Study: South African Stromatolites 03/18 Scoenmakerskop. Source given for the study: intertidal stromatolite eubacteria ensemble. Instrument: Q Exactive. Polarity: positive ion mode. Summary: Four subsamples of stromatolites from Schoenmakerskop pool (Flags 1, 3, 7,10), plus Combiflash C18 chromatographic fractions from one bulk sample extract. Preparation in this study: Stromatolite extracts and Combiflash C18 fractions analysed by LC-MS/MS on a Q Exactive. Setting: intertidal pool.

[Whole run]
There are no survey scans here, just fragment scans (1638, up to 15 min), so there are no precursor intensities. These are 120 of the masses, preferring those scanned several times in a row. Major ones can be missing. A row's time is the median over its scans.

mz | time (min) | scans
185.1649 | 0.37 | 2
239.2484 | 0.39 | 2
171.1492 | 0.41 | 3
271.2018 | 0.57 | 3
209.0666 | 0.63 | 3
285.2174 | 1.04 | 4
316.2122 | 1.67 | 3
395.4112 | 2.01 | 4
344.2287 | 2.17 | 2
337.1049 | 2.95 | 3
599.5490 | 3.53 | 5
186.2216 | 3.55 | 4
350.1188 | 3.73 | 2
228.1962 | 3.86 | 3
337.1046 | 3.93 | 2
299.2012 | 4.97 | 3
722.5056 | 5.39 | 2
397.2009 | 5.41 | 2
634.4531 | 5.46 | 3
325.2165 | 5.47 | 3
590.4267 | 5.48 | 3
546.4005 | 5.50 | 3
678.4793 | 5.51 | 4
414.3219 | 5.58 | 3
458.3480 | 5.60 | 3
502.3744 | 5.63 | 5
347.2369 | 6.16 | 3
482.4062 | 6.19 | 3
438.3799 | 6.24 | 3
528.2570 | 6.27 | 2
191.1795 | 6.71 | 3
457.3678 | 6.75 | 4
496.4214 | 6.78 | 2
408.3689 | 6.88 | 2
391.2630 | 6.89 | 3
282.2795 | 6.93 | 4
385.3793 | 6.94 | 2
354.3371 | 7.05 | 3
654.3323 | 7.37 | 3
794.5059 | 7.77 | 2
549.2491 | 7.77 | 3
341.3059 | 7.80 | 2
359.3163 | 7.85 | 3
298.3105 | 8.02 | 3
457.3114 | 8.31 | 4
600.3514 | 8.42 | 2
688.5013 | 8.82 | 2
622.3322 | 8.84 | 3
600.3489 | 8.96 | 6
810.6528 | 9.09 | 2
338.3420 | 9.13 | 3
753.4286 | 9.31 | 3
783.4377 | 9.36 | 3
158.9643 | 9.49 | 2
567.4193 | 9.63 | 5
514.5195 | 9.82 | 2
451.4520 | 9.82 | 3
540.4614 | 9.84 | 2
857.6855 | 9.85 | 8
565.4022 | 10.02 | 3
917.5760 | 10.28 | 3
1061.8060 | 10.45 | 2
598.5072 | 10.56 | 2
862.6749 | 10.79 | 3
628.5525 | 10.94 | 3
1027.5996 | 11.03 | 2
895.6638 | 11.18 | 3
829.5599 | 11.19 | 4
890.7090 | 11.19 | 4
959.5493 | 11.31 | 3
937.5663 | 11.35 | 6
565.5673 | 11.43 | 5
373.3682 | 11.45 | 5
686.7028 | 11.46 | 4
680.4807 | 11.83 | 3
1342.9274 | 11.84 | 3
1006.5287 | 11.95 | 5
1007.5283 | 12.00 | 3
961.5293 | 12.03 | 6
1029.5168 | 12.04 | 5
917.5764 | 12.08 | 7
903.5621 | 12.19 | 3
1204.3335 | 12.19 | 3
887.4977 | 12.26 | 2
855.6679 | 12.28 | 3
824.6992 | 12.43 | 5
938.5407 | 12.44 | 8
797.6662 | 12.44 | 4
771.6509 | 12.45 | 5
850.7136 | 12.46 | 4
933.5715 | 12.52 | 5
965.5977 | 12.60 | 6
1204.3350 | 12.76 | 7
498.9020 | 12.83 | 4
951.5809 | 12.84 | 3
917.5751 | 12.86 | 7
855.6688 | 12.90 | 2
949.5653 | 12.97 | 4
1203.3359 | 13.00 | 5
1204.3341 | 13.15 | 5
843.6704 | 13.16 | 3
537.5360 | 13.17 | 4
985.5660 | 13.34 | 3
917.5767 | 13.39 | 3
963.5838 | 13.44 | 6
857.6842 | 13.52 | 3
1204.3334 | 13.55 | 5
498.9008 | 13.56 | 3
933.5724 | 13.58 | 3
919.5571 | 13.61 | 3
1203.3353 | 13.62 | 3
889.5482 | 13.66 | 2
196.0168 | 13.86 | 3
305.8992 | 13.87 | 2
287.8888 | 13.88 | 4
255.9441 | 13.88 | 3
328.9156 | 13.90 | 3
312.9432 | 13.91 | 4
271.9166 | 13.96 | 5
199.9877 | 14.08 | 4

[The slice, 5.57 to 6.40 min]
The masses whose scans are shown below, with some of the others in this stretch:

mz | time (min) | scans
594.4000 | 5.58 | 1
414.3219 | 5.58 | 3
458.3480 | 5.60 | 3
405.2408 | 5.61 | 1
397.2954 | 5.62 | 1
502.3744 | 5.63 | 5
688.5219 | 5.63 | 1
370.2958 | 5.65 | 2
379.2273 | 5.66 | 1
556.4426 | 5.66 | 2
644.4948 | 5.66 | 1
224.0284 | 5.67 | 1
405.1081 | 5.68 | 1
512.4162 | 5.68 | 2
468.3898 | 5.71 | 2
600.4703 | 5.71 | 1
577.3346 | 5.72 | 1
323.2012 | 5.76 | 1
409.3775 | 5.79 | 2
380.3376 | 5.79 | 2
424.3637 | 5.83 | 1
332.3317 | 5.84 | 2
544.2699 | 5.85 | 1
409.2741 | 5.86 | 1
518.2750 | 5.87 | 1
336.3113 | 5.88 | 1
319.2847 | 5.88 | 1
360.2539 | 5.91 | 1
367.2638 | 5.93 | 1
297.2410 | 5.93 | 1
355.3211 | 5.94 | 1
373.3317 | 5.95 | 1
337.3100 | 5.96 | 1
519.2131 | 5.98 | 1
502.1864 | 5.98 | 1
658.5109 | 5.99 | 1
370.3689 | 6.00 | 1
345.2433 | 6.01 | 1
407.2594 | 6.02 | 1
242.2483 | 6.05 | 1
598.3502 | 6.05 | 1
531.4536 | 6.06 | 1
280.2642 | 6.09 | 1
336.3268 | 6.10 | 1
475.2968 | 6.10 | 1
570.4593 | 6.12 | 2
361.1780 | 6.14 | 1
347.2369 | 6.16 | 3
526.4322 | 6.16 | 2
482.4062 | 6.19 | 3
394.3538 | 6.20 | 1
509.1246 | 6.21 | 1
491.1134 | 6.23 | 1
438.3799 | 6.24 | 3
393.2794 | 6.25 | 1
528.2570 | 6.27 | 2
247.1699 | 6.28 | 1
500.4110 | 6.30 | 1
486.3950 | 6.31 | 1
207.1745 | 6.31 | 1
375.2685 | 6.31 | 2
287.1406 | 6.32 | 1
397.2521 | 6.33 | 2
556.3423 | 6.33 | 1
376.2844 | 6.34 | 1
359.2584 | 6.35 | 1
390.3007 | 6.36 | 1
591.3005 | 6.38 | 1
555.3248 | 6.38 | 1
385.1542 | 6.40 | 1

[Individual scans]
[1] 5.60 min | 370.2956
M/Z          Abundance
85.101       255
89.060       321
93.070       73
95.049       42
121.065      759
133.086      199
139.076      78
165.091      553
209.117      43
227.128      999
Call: Likely formula C21H36O4 ([M+NH4]+, ion C21H40NO4+). Class: Phenol ethers.
Structure candidates for C21H36O4 [M+NH4]+, most likely first: CCCCCCC(C)(C)c1ccc(OCCOCCOCCO)cc1 29%; something else 71%
Peaks: 85.101: C6H13+; 93.070: C7H9+; 95.049: C6H7O+; 121.065: C8H9O+; 139.076: C8H11O2+; 165.091: C10H13O2+; 227.128: C12H19O4+

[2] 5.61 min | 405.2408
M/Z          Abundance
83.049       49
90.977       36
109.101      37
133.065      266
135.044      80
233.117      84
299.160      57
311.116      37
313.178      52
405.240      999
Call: The ion is C25H34NaO3+. Class: Prenol lipids. Another ion of the same compound would help confirm this.
Peaks: 83.049: C5H7O+; 109.101: C8H13+; 133.065: C9H9O+; 135.044: C8H7O2+; 233.117: C14H17O3+; 313.178: C18H26NaO3+ (C7H8 lost); 405.240: precursor

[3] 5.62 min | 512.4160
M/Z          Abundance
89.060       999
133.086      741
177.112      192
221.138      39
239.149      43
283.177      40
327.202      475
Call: Likely formula C26H54O8 ([M+NH4]+, ion C26H58NO8+). Class: Organooxygen compounds.
Peaks: 89.060: C4H9O2+; 133.086: C6H13O3+; 177.112: C8H17O4+; 239.149: C10H23O6+; 327.202: C14H31O8+

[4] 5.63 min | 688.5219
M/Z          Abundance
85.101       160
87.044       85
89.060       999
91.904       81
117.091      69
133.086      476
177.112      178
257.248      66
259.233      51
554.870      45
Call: Likely formula C34H70O12 ([M+NH4]+, ion C34H74NO12+). Class: Organooxygen compounds.
Structure candidates for C34H70O12 [M+NH4]+, most likely first: CCCCCCCCCCCCOCCOCCOCCOCCOCCOCCOCCOCCOCCOCCOCCO 46%; CCCCCCCCCCOCC(C)OCC(C)OCCOCCOCCOCCOCCOCCOCCOCCOCCO (in silico) 6%; something else 48%
Peaks: 85.101: C6H13+; 87.044: C4H7O2+; 89.060: C4H9O2+; 117.091: C6H13O2+; 133.086: C6H13O3+; 177.112: C8H17O4+; 257.248: C16H33O2+

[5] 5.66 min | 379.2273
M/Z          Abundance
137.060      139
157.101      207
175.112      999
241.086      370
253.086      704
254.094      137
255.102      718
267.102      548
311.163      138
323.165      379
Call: Likely formula C25H30O3 ([M+H]+, ion C25H31O3+).
Peaks: 137.060: C8H9O2+; 157.101: C12H13+; 175.112: C12H15O+; 241.086: C15H13O3+; 253.086: C16H13O3+; 254.094: C16H14O3+•; 255.102: C16H15O3+; 267.102: C17H15O3+; 323.165: C21H23O3+ (C4H8 lost)

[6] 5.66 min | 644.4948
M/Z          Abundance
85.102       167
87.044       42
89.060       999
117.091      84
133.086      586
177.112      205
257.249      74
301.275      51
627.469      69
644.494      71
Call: Tentatively CCCCCCCCCCCCOCCOCCOCCOCCOCCOCCOCCOCCOCCOCCO or a related isomer (C32H66O11, [M+NH4]+). Class: Organooxygen compounds.
Peaks: 85.102: C6H13+; 87.044: C4H7O2+; 89.060: C4H9O2+; 117.091: C6H13O2+; 133.086: C6H13O3+; 177.112: C8H17O4+; 257.249: C16H33O2+; 301.275: C18H37O3+; 627.469: C32H67O11+ (NH3 lost); 644.494: precursor

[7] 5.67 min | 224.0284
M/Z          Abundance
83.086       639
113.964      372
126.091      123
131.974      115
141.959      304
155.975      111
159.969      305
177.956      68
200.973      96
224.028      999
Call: Likely inorganic or metal-containing ion.

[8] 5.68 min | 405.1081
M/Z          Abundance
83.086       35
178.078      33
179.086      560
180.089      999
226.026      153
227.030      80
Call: Formula candidates: C22H17N2O6+, score 0.55. The first would be C22H16N2O6 as [M+H]+. Under C22H17N2O6+: fragment formulas: 227.030 C8H7N2O6+, 179.086 C14H11+. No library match.

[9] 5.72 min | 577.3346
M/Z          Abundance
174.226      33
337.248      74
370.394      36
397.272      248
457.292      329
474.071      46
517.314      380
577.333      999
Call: The ion is C30H50NaO9+.
Peaks: 397.272: C24H38NaO3+; 457.292: C26H42NaO5+; 517.314: C28H46NaO7+ (C2H4O2 lost); 577.333: precursor

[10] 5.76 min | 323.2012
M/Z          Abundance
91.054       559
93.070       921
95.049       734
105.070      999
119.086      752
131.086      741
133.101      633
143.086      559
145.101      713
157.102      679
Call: The ion is C22H27O2+.
Peaks: 91.054: C7H7+; 93.070: C7H9+; 95.049: C6H7O+; 105.070: C8H9+; 119.086: C9H11+; 131.086: C10H11+; 133.101: C10H13+; 143.086: C11H11+; 145.101: C11H13+; 157.102: C12H13+

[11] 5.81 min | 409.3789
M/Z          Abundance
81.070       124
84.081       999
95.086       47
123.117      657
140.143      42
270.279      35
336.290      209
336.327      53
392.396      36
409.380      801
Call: The ion is best explained as C25H49N2O2+.
Peaks: 81.070: C6H9+; 84.081: C5H10N+; 95.086: C7H11+; 123.117: C9H15+; 140.143: C9H18N+; 336.290: C21H38NO2+ (C4H11N lost); 336.327: C22H42NO+ (C3H7NO lost); 409.380: precursor

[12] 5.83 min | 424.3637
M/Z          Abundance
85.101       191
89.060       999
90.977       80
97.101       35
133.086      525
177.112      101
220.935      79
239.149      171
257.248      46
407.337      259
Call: Likely Laureth-5, CCCCCCCCCCCCOCCOCCOCCOCCOCCO or a close isomer (C22H46O6, [M+NH4]+). Class: Organooxygen compounds.
Peaks: 85.101: C6H13+; 239.149: C10H23O6+; 407.337: C22H47O6+ (NH3 lost)

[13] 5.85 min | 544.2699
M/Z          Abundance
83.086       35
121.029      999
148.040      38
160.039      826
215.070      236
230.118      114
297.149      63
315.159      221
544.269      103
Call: Formula candidates: C33H38NO6+, score 0.77. Under C33H38NO6+: assigned ions: 315.159 C19H23O4+, 297.149 C19H21O3+, 230.118 C14H16NO2+, 215.070 C13H11O3+, 160.039 C9H6NO2+, 121.029 C7H5O2+. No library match.

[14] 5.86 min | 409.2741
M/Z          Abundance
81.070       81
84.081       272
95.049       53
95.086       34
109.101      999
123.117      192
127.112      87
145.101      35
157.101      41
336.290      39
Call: By mass alone: 127.112 C8H15O+, 123.117 C9H15+, 109.101 C8H13+, 95.049 C6H7O+, 84.081 C5H10N+, 81.070 C6H9+. No formula scored well. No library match.

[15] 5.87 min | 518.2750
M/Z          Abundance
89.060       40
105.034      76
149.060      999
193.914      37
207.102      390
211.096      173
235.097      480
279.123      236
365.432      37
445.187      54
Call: Formula candidates: C28H40NO8+, score 0.85. Under C28H40NO8+: assigned ions: 445.187 C24H29O8+, 279.123 C15H19O5+, 235.097 C13H15O4+, 211.096 C11H15O4+, 207.102 C12H15O3+, 149.060 C9H9O2+, 105.034 C7H5O+. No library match.

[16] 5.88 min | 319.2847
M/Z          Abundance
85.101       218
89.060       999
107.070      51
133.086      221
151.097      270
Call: Level 3: C18H38O4 | [M+H]+ | Triethylene Glycol Monododecyl Ether or isomer | CCCCCCCCCCCCOCCOCCOCCO Branching and double-bond position are not determined by this spectrum.
Peaks: 85.101: C6H13+; 107.070: C4H11O3+; 151.097: C6H15O4+

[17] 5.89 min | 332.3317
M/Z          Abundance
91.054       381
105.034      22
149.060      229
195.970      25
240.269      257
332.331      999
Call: The ion is C23H42N+. Class: Benzene and substituted derivatives.
Peaks: 91.054: C7H7+; 240.269: C16H34N+ (C7H8 lost); 332.331: precursor

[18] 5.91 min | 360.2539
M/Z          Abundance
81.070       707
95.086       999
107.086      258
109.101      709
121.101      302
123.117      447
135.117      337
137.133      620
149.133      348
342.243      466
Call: Likely formula C22H33NO3 ([M+H]+, ion C22H34NO3+).
Peaks: 81.070: C6H9+; 95.086: C7H11+; 107.086: C8H11+; 109.101: C8H13+; 121.101: C9H13+; 123.117: C9H15+; 135.117: C10H15+; 137.133: C10H17+; 149.133: C11H17+; 342.243: C22H32NO2+ (H2O lost)

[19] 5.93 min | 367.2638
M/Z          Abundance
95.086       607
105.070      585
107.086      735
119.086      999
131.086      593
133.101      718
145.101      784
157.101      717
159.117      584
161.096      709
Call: The ion is C25H35O2+.
Structure candidates, most likely first: CC(C=O)=CC=CC=C(C)C=CC=C(C)C=CC1C(C)=CC(O)CC1(C)C as [M+H]+ 19%; CC(C=O)=CC=CC=C(C)C=CC=C(C)C=CC1(O)C(C)(C)CCCC1(C)O as [M+H-H2O]+ 8%; something else 73%
Peaks: 95.086: C7H11+; 105.070: C8H9+; 107.086: C8H11+; 119.086: C9H11+; 131.086: C10H11+; 133.101: C10H13+; 145.101: C11H13+; 157.101: C12H13+; 159.117: C12H15+; 161.096: C11H13O+

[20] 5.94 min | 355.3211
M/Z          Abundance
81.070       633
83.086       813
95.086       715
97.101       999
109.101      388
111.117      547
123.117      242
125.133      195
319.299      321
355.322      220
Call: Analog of Lactobacillic acid (CCCCCCC1CC1CCCCCCCCCC(=O)O); mass difference +58.0419, +C3H6O. So [M+H]+ of C22H42O3. Treat the relationship as a lead only.
Peaks: 81.070: C6H9+; 83.086: C6H11+; 95.086: C7H11+; 97.101: C7H13+; 109.101: C8H13+; 111.117: C8H15+; 123.117: C9H15+; 125.133: C9H17+; 319.299: C22H39O+ (2 H2O lost); 355.322: precursor

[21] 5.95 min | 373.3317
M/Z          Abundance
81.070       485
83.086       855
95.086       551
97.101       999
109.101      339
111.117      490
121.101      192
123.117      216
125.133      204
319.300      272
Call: Tentatively 11,14-dihydroxydocosanoic acid, CCCCCCCCC(O)CCC(O)CCCCCCCCCC(=O)O or a related isomer (C22H44O4, [M+H]+). Class: Fatty Acyls.
Peaks: 81.070: C6H9+; 83.086: C6H11+; 95.086: C7H11+; 97.101: C7H13+; 109.101: C8H13+; 111.117: C8H15+; 121.101: C9H13+; 123.117: C9H15+; 125.133: C9H17+; 319.300: C22H39O+ (3 H2O lost)

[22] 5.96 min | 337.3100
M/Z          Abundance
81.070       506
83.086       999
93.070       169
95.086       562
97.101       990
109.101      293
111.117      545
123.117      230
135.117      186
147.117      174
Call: Comes out with scan 21, and together they fit one molecule, C22H44O4, as [M+H]+ there and [M+H-2H2O]+ here. Without that clue: A weak lead: FA 22:1;O, C22H42O3, [M+H-H2O]+.
Peaks: 81.070: C6H9+; 83.086: C6H11+; 93.070: C7H9+; 95.086: C7H11+; 97.101: C7H13+; 109.101: C8H13+; 111.117: C8H15+; 123.117: C9H15+; 135.117: C10H15+; 147.117: C11H15+

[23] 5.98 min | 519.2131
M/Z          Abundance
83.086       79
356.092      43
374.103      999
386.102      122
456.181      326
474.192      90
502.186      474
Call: Tentative composition C29H31N2O7+.
Peaks: 83.086: C6H11+; 356.092: C22H14NO4+; 374.103: C22H16NO5+; 386.102: C23H16NO5+; 456.181: C28H26NO5+ (CH5NO2 lost); 474.192: C28H28NO6+ (CH3NO lost); 502.186: C29H28NO7+ (NH3 lost)

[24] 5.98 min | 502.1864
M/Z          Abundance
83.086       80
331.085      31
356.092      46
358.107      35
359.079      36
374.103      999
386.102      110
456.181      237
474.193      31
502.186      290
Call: Tentative composition C29H28NO7+.
Peaks: 83.086: C6H11+; 356.092: C22H14NO4+; 374.103: C22H16NO5+; 386.102: C23H16NO5+; 456.181: C28H26NO5+ (CH2O2 lost); 502.186: precursor

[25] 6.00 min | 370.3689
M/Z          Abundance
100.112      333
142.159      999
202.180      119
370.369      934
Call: Likely formula C23H47NO2 ([M+H]+, ion C23H48NO2+).
Structure candidates for C23H47NO2 [M+H]+, most likely first: CCCCCCCCCCCCOC(=O)CCN(CCCC)CCCC (in silico) 15%; something else 85%
Peaks: 100.112: C6H14N+; 142.159: C9H20N+; 202.180: C11H24NO2+; 370.369: precursor

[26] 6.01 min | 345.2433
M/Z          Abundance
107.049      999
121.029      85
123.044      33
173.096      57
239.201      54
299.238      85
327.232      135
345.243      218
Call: The ion is C22H33O3+.
Peaks: 107.049: C7H7O+; 121.029: C7H5O2+; 173.096: C12H13O+; 239.201: C15H27O2+; 299.238: C21H31O+ (CH2O2 lost); 327.232: C22H31O2+ (H2O lost); 345.243: precursor

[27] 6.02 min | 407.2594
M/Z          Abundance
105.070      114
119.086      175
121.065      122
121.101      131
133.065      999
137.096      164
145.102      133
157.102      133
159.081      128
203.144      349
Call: Likely formula C27H34O3 ([M+H]+, ion C27H35O3+).
Structure candidates for C27H34O3 [M+H]+, most likely first: CC(C=CC=C(C)C=CC1=C(C)C(=O)CCC1(C)C)=CC=CC=C(C)C=CC(=O)O (in silico) 11%; something else 89%
Peaks: 105.070: C8H9+; 119.086: C9H11+; 121.065: C8H9O+; 121.101: C9H13+; 133.065: C9H9O+; 137.096: C9H13O+; 145.102: C11H13+; 157.102: C12H13+; 159.081: C11H11O+; 203.144: C14H19O+

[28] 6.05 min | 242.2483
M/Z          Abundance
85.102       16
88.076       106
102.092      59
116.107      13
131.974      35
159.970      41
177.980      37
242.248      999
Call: Likely formula C15H31NO ([M+H]+, ion C15H32NO+).
Structure candidates for C15H31NO [M+H]+, most likely first: Pentadecanamide, CCCCCCCCCCCCCCC(N)=O 27%; something else 73%
Peaks: 85.102: C6H13+; 88.076: C4H10NO+; 102.092: C5H12NO+; 116.107: C6H14NO+; 242.248: precursor

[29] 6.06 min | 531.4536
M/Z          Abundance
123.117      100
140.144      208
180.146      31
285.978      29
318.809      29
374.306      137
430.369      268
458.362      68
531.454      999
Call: Formula candidates: C33H59N2O3+, score 0.59. The first would be C33H58N2O3 as [M+H]+. Under C33H59N2O3+: assigned ions: 458.362 C29H48NO3+, 430.369 C28H48NO2+, 374.306 C24H40NO2+, 140.144 C9H18N+, 123.117 C9H15+. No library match.

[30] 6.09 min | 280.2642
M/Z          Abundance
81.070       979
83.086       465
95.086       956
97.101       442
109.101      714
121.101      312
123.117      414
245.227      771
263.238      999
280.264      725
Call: Probably FA 18:2 amide, C18H33NO, as [M+H]+.
Peaks: 81.070: C6H9+; 83.086: C6H11+; 95.086: C7H11+; 97.101: C7H13+; 109.101: C8H13+; 121.101: C9H13+; 123.117: C9H15+; 245.227: C18H29+ (H2O + NH3 lost); 263.238: C18H31O+ (NH3 lost); 280.264: precursor

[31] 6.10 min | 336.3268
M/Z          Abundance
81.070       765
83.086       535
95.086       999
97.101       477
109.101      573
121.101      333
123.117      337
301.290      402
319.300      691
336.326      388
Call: Likely formula C22H41NO ([M+H]+, ion C22H42NO+).
Peaks: 81.070: C6H9+; 83.086: C6H11+; 95.086: C7H11+; 97.101: C7H13+; 109.101: C8H13+; 121.101: C9H13+; 123.117: C9H15+; 301.290: C22H37+ (H2O + NH3 lost); 319.300: C22H39O+ (NH3 lost); 336.326: precursor

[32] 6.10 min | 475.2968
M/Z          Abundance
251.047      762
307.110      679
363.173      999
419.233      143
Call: Likely formula C28H43O4P ([M+H]+, ion C28H44O4P+). Class: Organic phosphoric acids and derivatives.
Structure candidates for C28H43O4P [M+H]+, most likely first: bis(2,4-ditert-butylphenyl) hydrogen phosphate, CC(C)(C)c1ccc(OP(=O)(O)Oc2ccc(C(C)(C)C)cc2C(C)(C)C)c(C(C)(C)C)c1 36%; something else 64%
Peaks: 251.047: C12H12O4P+; 307.110: C16H20O4P+; 363.173: C20H28O4P+

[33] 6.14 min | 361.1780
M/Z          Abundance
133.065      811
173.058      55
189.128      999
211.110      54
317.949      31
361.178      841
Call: Tentative composition C22H26NaO3+.
Peaks: 133.065: C9H9O+; 173.058: C9H10NaO2+; 189.128: C13H17O+; 211.110: C13H16NaO+; 361.178: precursor

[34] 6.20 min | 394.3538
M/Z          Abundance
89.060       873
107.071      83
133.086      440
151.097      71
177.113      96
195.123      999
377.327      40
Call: Likely formula C21H44O5 ([M+NH4]+, ion C21H48NO5+). Class: Organooxygen compounds.
Structure candidates for C21H44O5 [M+NH4]+, most likely first: 2-[2-[2-(2-tridecoxyethoxy)ethoxy]ethoxy]ethanol, CCCCCCCCCCCCCOCCOCCOCCOCCO 13%; 2-[2-[2-(2-tridecan-7-yloxyethoxy)ethoxy]ethoxy]ethanol, CCCCCCC(CCCCCC)OCCOCCOCCOCCO 6%; CCCCCCCCCCCC(C)OCCOCCOCCOCCO (in silico) 4%; something else 77%
Peaks: 107.071: C4H11O3+; 151.097: C6H15O4+; 195.123: C8H19O5+

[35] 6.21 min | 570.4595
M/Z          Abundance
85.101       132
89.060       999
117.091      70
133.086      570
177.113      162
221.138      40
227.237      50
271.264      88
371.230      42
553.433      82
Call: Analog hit: Polidocanol | CCCCCCCCCCCCOCCOCCOCCOCCOCCOCCOCCOCCOCCO | [M+NH4]+ | delta -30.0106 | -CH2O. Formula C29H60O9, [M+NH4]+. Treat the relationship as a lead only.
Peaks: 85.101: C6H13+; 89.060: C4H9O2+; 117.091: C6H13O2+; 133.086: C6H13O3+; 177.113: C8H17O4+; 221.138: C10H21O5+; 227.237: C15H31O+; 271.264: C17H35O2+; 553.433: C29H61O9+ (NH3 lost)

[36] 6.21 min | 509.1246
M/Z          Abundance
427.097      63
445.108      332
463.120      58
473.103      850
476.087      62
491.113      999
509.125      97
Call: Likely formula C30H20O8 ([M+H]+, ion C30H21O8+).
Peaks: 427.097: C29H15O4+; 445.108: C29H17O5+ (CH2O2 + H2O lost); 473.103: C30H17O6+ (2 H2O lost); 491.113: C30H19O7+ (H2O lost); 509.125: precursor

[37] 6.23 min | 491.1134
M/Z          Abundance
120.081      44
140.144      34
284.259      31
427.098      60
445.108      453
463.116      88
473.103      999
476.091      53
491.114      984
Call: Elutes with scan 36, and the two masses fit one molecule, C30H20O8, as [M+H]+ there and [M+H-H2O]+ here. So this ion is probably C30H19O7+.
Peaks: 427.098: C29H15O4+ (CH2O2 + H2O lost); 445.108: C29H17O5+ (CH2O2 lost); 473.103: C30H17O6+ (H2O lost); 491.114: precursor

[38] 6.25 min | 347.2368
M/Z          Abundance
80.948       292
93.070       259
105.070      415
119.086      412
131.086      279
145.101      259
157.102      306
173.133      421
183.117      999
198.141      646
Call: Tentative composition C25H31O+.
Peaks: 93.070: C7H9+; 105.070: C8H9+; 119.086: C9H11+; 131.086: C10H11+; 145.101: C11H13+; 157.102: C12H13+; 173.133: C13H17+; 183.117: C14H15+; 198.141: C15H18+•

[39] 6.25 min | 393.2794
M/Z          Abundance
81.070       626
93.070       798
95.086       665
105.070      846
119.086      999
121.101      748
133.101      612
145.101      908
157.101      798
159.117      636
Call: Likely formula C27H36O2 ([M+H]+, ion C27H37O2+).
Structure candidates for C27H36O2 [M+H]+, most likely first: 3-hydroxy-10'-apo-alpha-carotenal, CC(C=CC=O)=CC=CC=C(C)C=CC=C(C)C=CC1C(C)=CC(O)CC1(C)C 34%; something else 66%
Peaks: 81.070: C6H9+; 93.070: C7H9+; 95.086: C7H11+; 105.070: C8H9+; 119.086: C9H11+; 121.101: C9H13+; 133.101: C10H13+; 145.101: C11H13+; 157.101: C12H13+; 159.117: C12H15+

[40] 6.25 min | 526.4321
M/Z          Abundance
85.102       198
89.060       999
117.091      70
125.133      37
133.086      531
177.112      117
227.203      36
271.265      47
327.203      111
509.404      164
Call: Likely formula C27H56O8 ([M+NH4]+, ion C27H60NO8+). Class: Organooxygen compounds.
Structure candidates for C27H56O8 [M+NH4]+, most likely first: CCCCCCCCCCCCCOCCOCCOCCOCCOCCOCCOCCO 19%; CCCCCCCCCCCC(C)OCCOCCOCCOCCOCCOCCOCCO (in silico) 10%; something else 71%
Peaks: 85.102: C6H13+; 117.091: C6H13O2+; 271.265: C17H35O2+; 509.404: C27H57O8+ (NH3 lost)

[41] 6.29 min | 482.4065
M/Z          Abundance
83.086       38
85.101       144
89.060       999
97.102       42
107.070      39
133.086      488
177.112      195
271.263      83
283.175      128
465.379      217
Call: Likely formula C25H52O7 ([M+NH4]+, ion C25H56NO7+). Class: Organooxygen compounds.
Peaks: 85.101: C6H13+; 97.102: C7H13+; 283.175: C12H27O7+; 465.379: C25H53O7+ (NH3 lost)

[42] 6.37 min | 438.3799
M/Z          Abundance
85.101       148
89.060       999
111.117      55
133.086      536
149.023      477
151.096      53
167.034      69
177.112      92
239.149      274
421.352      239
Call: Likely formula C23H48O6 ([M+NH4]+, ion C23H52NO6+).
Structure candidates for C23H48O6 [M+NH4]+, most likely first: 2-[2-[2-[2-(2-tridecoxyethoxy)ethoxy]ethoxy]ethoxy]ethanol, CCCCCCCCCCCCCOCCOCCOCCOCCOCCO 27%; something else 73%
Peaks: 85.101: C6H13+; 111.117: C8H15+; 151.096: C6H15O4+; 239.149: C10H23O6+; 421.352: C23H49O6+ (NH3 lost)

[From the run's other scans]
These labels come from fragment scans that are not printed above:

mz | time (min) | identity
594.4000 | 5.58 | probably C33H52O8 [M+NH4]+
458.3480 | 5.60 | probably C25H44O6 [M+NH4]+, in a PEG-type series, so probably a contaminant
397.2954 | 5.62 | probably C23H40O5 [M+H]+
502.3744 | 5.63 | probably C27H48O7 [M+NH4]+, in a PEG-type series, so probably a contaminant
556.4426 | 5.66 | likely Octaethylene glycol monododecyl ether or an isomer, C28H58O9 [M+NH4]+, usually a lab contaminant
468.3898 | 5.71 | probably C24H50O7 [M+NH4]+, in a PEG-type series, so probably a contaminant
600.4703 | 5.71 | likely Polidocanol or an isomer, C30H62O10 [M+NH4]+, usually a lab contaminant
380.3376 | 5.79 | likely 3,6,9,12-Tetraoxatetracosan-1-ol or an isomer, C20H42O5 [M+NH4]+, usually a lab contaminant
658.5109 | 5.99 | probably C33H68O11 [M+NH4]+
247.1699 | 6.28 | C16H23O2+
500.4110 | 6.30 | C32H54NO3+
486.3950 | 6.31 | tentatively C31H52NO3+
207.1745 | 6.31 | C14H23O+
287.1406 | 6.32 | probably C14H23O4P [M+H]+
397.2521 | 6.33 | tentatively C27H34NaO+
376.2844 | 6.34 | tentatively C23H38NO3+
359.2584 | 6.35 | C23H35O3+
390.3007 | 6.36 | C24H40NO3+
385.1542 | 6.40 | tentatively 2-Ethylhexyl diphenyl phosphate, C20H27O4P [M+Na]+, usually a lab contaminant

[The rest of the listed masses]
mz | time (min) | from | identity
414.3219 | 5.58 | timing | probably [M+NH4]+ of the molecule that gives 397.2954 (C23H40O5)
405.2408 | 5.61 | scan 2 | probably C25H34NaO3+
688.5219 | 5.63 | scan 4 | probably C34H70O12 [M+NH4]+, in a PEG-type series, so probably a contaminant
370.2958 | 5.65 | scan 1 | probably C21H36O4 [M+NH4]+, in a PEG-type series, so probably a contaminant
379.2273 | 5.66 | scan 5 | probably C25H30O3 [M+H]+
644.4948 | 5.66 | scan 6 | tentatively CCCCCCCCCCCCOCCOCCOCCOCCOCCOCCOCCOCCOCCOCCO or an isomer, C32H66O11 [M+NH4]+, usually a lab contaminant
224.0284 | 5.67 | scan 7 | probably an inorganic or metal-containing ion
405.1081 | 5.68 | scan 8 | unassigned
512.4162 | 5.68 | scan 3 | probably C26H54O8 [M+NH4]+, in a PEG-type series, so probably a contaminant
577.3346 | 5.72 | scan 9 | C30H50NaO9+
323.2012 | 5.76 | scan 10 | C22H27O2+
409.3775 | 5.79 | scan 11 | C25H49N2O2+
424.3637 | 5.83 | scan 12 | likely Laureth-5 or an isomer, C22H46O6 [M+NH4]+, usually a lab contaminant
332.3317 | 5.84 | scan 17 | C23H42N+
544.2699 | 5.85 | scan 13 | unassigned
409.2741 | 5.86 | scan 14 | unassigned
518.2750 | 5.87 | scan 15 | unassigned
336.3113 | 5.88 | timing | probably [M+NH4]+ of the molecule that gives 319.2847 (tentatively Triethylene Glycol Monododecyl Ether or an isomer), usually a lab contaminant
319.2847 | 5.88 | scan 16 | tentatively Triethylene Glycol Monododecyl Ether or an isomer, C18H38O4 [M+H]+, usually a lab contaminant
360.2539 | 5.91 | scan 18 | probably C22H33NO3 [M+H]+
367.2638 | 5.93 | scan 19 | C25H35O2+
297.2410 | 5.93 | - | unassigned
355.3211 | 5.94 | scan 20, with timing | probably [M+H-H2O]+ of the molecule that gives 373.3317 (tentatively 11,14-dihydroxydocosanoic acid or an isomer)
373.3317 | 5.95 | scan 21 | tentatively 11,14-dihydroxydocosanoic acid or an isomer, C22H44O4 [M+H]+
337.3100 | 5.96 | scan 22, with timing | tentatively FA 22:1;O, C22H42O3 [M+H-H2O]+, though it may just be [M+H-2H2O]+ of the molecule that gives 373.3317 (tentatively 11,14-dihydroxydocosanoic acid or an isomer)
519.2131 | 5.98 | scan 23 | tentatively C29H31N2O7+
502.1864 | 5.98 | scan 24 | tentatively C29H28NO7+
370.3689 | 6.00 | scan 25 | probably C23H47NO2 [M+H]+
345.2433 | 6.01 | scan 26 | C22H33O3+
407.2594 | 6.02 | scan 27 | probably C27H34O3 [M+H]+
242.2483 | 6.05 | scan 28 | probably C15H31NO [M+H]+
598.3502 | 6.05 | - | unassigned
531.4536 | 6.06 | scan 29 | unassigned
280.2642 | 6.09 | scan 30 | likely FA 18:2 amide, C18H33NO [M+H]+
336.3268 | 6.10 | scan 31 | probably C22H41NO [M+H]+
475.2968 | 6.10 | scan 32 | probably C28H43O4P [M+H]+
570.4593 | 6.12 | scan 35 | probably C29H60O9 [M+NH4]+, in a PEG-type series, so probably a contaminant
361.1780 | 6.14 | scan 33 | tentatively C22H26NaO3+
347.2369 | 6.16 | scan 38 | tentatively C25H31O+
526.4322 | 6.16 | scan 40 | probably C27H56O8 [M+NH4]+, in a PEG-type series, so probably a contaminant
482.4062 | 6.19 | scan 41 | probably C25H52O7 [M+NH4]+, in a PEG-type series, so probably a contaminant
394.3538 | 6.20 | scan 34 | probably C21H44O5 [M+NH4]+, in a PEG-type series, so probably a contaminant
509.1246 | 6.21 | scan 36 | probably C30H20O8 [M+H]+
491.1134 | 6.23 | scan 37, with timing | probably [M+H-H2O]+ of the molecule that gives 509.1246 (C30H20O8)
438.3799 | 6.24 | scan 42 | probably C23H48O6 [M+NH4]+, in a PEG-type series, so probably a contaminant
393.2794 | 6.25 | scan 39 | probably C27H36O2 [M+H]+
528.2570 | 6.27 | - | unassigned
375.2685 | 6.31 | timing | probably [M+H-H2O]+ of the molecule that gives 393.2794 (C27H36O2)
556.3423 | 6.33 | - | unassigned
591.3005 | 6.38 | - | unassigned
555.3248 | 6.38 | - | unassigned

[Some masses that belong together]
- At 5.62 min, 2 masses probably come from one molecule, C23H40O5: 397.2954 [M+H]+ and 414.3219 [M+NH4]+.
- At 5.88 min, 2 masses probably come from one molecule, tentatively Triethylene Glycol Monododecyl Ether or an isomer (C18H38O4), usually a lab contaminant: 319.2847 [M+H]+ and 336.3113 [M+NH4]+.
- At 5.95 min, 2 masses probably come from one molecule, tentatively 11,14-dihydroxydocosanoic acid or an isomer (C22H44O4): 373.3317 [M+H]+ and 355.3211 [M+H-H2O]+.
- At 6.21 min, 2 masses probably come from one molecule, C30H20O8: 509.1246 [M+H]+ and 491.1134 [M+H-H2O]+.
- At 6.25 min, 2 masses probably come from one molecule, C27H36O2: 393.2794 [M+H]+ and 375.2685 [M+H-H2O]+.